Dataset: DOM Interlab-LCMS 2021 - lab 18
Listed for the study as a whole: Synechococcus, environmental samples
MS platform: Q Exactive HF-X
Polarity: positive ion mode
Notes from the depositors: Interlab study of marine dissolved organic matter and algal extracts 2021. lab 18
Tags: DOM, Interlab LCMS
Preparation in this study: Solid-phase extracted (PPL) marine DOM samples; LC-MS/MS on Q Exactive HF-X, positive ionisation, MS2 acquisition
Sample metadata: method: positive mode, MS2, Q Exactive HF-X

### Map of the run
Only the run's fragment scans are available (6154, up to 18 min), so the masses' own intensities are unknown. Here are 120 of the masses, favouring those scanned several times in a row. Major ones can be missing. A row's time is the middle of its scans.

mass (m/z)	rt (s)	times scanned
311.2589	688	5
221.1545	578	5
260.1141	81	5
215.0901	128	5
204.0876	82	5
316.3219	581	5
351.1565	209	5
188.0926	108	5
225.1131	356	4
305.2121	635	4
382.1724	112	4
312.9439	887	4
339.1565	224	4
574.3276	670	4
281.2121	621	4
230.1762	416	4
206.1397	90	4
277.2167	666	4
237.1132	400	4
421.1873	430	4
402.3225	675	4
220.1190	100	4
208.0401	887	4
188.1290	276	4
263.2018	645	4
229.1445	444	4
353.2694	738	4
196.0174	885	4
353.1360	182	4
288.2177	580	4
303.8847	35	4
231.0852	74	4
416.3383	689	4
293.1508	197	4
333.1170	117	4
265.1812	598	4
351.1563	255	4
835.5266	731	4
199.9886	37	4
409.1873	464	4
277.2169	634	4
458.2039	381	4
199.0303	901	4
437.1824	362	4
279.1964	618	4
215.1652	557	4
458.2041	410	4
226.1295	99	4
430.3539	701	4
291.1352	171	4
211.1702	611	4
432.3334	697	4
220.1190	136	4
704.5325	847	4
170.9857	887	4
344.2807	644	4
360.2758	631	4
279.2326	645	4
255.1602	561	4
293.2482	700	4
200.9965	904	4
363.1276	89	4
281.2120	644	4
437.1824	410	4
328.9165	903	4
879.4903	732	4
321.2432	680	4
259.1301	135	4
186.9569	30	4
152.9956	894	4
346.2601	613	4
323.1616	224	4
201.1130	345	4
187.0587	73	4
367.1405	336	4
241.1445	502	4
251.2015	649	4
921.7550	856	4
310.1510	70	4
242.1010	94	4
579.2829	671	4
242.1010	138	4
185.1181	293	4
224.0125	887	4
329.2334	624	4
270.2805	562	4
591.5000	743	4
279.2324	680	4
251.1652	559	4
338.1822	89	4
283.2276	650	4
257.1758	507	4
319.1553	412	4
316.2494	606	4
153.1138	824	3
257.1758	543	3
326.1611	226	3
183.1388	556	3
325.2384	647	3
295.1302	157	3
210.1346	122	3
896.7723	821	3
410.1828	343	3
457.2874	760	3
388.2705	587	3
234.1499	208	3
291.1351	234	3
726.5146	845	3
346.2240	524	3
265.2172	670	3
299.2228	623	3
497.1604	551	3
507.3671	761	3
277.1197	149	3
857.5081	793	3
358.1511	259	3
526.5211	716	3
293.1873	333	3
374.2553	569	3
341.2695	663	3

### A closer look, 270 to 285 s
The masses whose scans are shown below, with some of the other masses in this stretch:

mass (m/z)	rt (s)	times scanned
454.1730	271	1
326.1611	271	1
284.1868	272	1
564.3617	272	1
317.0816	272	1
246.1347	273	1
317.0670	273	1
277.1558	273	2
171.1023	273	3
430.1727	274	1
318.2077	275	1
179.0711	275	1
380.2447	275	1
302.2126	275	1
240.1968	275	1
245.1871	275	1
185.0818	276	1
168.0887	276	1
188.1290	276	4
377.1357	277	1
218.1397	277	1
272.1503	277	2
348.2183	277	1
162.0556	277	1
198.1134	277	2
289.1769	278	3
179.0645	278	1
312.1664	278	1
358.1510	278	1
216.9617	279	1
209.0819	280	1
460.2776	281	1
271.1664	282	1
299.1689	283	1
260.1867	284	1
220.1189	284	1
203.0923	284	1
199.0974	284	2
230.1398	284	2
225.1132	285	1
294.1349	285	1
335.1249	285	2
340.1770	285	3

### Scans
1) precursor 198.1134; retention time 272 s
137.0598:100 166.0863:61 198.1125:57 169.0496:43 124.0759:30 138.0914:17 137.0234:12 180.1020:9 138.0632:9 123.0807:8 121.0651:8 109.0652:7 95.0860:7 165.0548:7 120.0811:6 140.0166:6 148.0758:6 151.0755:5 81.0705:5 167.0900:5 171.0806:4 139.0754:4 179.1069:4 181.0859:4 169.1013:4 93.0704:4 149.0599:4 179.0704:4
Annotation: Assigned ions: 180.1020 C10H14NO2+, 166.0863 C9H12NO2+, 138.0914 C8H12NO+, 137.0598 C8H9O2+, 124.0759 C7H10NO+, 123.0807 C8H11O+. Ion formula C10H16NO3+; adduct and structure open. Estimated probability 0.99.

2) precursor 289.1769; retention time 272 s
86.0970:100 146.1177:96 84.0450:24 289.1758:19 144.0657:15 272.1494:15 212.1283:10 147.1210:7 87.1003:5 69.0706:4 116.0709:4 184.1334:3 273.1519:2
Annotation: C13H25N2O5+; most likely C13H24N2O5 as [M+H]+. No structure assigned. Estimated probability 1.00. Class: Carboxylic acids and derivatives.
Possible structures for C13H24N2O5 [M+H]+ (probability):
- COC(=O)C(N)CCC(=O)NC(CC(C)C)C(=O)OC (in silico), p=13%
- other, p=87%

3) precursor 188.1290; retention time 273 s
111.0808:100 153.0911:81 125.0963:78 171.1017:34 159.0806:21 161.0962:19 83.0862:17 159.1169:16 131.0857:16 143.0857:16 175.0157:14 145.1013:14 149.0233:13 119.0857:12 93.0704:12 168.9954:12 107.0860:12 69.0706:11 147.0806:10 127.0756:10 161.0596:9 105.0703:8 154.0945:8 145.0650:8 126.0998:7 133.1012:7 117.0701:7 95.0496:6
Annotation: C9H18NO3+; most likely C9H14O3 as [M+NH4]+. No structure assigned. Estimated probability 0.99.

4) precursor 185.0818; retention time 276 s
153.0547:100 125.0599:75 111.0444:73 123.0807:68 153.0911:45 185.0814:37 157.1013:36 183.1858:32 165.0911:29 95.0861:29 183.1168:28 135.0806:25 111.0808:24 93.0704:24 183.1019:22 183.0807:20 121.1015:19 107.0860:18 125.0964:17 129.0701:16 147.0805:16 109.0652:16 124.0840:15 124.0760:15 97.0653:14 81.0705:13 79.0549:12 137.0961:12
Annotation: Fragments: 153.0547 C8H9O3+, 125.0599 C7H9O2+, 123.0807 C8H11O+, 111.0444 C6H7O2+. Ion formula C9H13O4+; adduct and structure open. Estimated probability 0.97.
Possible structures for C9H12O4 [M+H]+ (probability):
- dimethyl 2-ethenylcyclopropane-1,1-dicarboxylate, C=CC1CC1(C(=O)OC)C(=O)OC, p=9%
- C=C1COC2(OC)CC(=O)OCC12, p=6%
- Luteoxepinone, COC1=CC(=O)OCC(C)=C1CO, p=5%
- other, p=80%

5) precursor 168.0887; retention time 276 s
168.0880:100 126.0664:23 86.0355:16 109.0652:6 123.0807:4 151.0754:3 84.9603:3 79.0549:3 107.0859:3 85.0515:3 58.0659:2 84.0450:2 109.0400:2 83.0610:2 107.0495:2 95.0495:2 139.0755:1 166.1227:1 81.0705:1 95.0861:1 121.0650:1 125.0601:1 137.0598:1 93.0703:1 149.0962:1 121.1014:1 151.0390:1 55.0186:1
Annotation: C6H10N5O+; most likely C6H9N5O as [M+H]+. No structure assigned. Estimated probability 0.91. Class: Triazines.
Possible structures for C6H9N5O [M+H]+ (probability):
- n-cyclopropylammeline, Nc1nc(O)nc(NC2CC2)n1, p=26%
- other, p=74%

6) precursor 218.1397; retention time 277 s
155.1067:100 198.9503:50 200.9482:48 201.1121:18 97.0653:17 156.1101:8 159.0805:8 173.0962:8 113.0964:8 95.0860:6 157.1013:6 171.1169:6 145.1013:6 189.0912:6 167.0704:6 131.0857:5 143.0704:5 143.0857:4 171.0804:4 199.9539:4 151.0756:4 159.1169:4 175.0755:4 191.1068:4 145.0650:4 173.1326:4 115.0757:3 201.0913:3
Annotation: C10H20NO4+; most likely C10H16O4 as [M+NH4]+. No structure assigned. Estimated probability 0.94.

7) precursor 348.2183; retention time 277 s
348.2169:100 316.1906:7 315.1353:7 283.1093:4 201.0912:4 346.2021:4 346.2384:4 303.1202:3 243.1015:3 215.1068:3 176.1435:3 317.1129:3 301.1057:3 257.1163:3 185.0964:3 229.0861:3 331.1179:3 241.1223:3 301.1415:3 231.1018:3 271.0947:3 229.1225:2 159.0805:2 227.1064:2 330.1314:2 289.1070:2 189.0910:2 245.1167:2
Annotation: Losses from the precursor: CH4O to 316.1906. Ion formula C20H30NO4+; adduct and structure open.

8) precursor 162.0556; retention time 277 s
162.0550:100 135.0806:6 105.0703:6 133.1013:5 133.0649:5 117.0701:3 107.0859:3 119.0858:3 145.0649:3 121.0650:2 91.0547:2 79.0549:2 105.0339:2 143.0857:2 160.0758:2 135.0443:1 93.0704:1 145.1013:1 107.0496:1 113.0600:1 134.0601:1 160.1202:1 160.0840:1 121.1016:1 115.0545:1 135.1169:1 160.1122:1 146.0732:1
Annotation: Losses from the precursor: HCN to 135.0443, CO to 134.0601. Ion formula probably C9H8NO2+. The call may need more than this one scan.

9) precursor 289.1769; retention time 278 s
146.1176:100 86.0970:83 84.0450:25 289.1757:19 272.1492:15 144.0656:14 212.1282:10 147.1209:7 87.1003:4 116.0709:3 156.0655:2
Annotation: Assigned product ions: 272.1492 C13H22NO5+, 146.1176 C7H16NO2+, 86.0970 C5H12N+, 84.0450 C4H6NO+. C13H25N2O5+; most likely C13H24N2O5 as [M+H]+. No structure assigned. Estimated probability 1.00. Class: Carboxylic acids and derivatives.
Possible structures for C13H24N2O5 [M+H]+ (probability):
- COC(=O)C(N)CCC(=O)NC(CC(C)C)C(=O)OC (in silico), p=13%
- other, p=87%

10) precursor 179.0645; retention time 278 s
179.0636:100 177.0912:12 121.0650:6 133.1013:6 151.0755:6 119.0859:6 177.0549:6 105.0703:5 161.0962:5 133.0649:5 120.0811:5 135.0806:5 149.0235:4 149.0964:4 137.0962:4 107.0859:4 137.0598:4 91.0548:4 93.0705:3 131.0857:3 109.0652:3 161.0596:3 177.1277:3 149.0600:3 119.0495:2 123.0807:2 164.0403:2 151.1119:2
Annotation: Low-mass fragments fit 120.0811 C8H10N+, 119.0859 C9H11+, 105.0703 C8H9+, 93.0705 C7H9+, 91.0548 C7H7+. Commonly read as 120.0811 (phenylalanine immonium), 91.0548 (benzyl or tropylium), though other structures fit. Formula: undetermined. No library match.

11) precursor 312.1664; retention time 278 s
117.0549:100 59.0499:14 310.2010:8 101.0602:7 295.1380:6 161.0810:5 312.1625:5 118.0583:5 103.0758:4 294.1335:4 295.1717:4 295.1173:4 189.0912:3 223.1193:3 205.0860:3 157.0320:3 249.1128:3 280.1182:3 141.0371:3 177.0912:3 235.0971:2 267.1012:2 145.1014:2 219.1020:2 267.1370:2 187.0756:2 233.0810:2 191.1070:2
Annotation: C12H26NO8+; most likely C12H22O8 as [M+NH4]+. No structure assigned. Estimated probability 0.98. Class: Carboxylic acids and derivatives.

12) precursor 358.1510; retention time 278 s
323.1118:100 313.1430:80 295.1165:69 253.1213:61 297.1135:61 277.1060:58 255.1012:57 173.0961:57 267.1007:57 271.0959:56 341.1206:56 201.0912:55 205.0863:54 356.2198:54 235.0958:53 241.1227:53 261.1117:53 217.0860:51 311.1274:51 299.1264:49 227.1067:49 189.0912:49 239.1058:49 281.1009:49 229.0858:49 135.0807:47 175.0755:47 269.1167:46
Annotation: Fragment formulas: 323.1118 C16H19O7+, 295.1165 C15H19O6+, 201.0912 C13H13O2+, 173.0961 C12H13O+. Ion formula probably C16H24NO8+. Estimated probability 0.57.
Possible structures for C16H20O8 [M+NH4]+ (probability):
- COC(=O)C(O)C12CC(O)C3(O)C(=O)OCC3(C)C1=CC(=O)C2C, p=10%
- other, p=90%

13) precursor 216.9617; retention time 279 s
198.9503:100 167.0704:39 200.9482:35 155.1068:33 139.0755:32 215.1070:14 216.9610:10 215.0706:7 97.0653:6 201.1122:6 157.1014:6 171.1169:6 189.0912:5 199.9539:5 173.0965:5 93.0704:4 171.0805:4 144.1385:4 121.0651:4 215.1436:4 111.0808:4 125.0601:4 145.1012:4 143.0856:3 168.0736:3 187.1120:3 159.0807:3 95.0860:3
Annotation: Losses from the precursor: H2O to 198.9503. Ion formula probably C6H6BrN2O2+. Some main peaks are unassigned, so the spectrum may be mixed.

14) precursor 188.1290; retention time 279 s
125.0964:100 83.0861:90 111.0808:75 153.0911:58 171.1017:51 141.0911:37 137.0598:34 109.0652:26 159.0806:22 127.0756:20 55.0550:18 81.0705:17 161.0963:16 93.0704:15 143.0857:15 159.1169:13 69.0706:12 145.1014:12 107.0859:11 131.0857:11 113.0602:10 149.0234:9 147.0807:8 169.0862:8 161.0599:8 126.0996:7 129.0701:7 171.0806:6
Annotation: C9H18NO3+; most likely C9H14O3 as [M+NH4]+. No structure assigned. Estimated probability 0.98.

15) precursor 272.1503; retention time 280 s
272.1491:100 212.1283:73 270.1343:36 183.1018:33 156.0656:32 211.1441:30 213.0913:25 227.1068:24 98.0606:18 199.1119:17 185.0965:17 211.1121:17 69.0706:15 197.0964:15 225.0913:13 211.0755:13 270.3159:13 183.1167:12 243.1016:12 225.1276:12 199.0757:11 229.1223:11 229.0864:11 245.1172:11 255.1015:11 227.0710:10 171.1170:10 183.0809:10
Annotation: Appears at about the same time as scan 2, and the two masses fit one molecule, C13H24N2O5, as [M+H]+ there and [M+H-NH3]+ here. So this ion is probably C13H22NO5+.

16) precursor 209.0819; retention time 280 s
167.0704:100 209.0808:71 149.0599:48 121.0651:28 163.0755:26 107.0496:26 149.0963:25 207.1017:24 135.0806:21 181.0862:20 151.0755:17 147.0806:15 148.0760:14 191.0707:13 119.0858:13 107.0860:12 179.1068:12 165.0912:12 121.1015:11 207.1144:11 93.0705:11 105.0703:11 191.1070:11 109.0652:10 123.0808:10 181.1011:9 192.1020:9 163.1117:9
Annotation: Ion formula C11H13O4+; adduct and structure open. Estimated probability 1.00.

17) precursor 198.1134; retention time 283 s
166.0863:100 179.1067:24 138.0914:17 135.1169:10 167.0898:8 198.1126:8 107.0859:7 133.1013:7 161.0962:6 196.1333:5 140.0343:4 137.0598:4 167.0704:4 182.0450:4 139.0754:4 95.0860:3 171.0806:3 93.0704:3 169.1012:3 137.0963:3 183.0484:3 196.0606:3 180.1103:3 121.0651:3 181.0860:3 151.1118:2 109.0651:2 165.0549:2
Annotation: Losses from the precursor: CH4O to 166.0863, C2H4O2 to 138.0914. C10H16NO3+; most likely C10H15NO3 as [M+H]+. No structure assigned. Estimated probability 0.85.

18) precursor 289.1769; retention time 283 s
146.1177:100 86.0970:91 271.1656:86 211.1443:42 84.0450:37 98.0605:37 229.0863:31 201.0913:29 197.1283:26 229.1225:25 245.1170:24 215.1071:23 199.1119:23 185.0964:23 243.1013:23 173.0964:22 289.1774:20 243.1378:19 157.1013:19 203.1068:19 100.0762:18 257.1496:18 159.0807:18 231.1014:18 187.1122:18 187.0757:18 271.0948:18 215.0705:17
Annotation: Losses from the precursor: H2O to 271.1656, CH4O to 257.1496, C8H13NO5 to 86.0970. C13H25N2O5+; most likely C13H24N2O5 as [M+H]+. No structure assigned. Estimated probability 0.90. Class: Carboxylic acids and derivatives.

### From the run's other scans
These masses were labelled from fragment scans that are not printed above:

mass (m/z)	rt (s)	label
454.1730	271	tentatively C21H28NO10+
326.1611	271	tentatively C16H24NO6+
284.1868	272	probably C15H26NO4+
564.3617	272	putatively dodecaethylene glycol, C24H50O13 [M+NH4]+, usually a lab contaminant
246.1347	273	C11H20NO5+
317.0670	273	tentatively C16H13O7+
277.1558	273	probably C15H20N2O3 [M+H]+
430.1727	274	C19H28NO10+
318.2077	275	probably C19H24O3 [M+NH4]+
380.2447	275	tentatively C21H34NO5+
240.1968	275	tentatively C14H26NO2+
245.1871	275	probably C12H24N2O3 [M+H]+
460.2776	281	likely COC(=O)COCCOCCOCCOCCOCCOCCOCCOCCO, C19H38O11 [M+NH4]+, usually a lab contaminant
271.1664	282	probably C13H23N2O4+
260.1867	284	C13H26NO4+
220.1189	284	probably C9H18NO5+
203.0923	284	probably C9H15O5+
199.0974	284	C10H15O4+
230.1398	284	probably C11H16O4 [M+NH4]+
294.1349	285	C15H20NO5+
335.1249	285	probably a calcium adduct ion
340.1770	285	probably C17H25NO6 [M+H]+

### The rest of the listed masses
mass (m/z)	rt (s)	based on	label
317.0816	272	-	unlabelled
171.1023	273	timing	probably [M+H]+ of the molecule that gives 188.1290 (C9H14O3)
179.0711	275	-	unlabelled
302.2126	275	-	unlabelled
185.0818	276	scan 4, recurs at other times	C9H13O4+ (perhaps background, or a peak's tail)
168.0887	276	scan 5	probably C6H9N5O [M+H]+
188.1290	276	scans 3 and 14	probably C9H14O3 [M+NH4]+
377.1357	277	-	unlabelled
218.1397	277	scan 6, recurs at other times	probably C10H16O4 [M+NH4]+ (perhaps background, or a peak's tail)
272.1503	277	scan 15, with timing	probably [M+H-NH3]+ of the molecule that gives 289.1769 (C13H24N2O5)
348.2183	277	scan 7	probably C20H30NO4+
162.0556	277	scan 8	tentatively C9H8NO2+
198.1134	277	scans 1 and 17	probably C10H15NO3 [M+H]+
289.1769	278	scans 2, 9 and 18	probably C13H24N2O5 [M+H]+
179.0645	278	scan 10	unlabelled
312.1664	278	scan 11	probably C12H22O8 [M+NH4]+
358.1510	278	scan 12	tentatively C16H24NO8+
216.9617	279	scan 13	tentatively C6H6BrN2O2+ (the spectrum may be mixed)
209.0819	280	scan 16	C11H13O4+
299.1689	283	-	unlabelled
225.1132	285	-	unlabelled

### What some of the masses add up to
- At 276 s, 2 masses probably come from one molecule, C9H14O3: 188.1290 [M+NH4]+ and 171.1023 [M+H]+.
- At 278 s, 2 masses probably come from one molecule, C13H24N2O5: 289.1769 [M+H]+ and 272.1503 [M+H-NH3]+.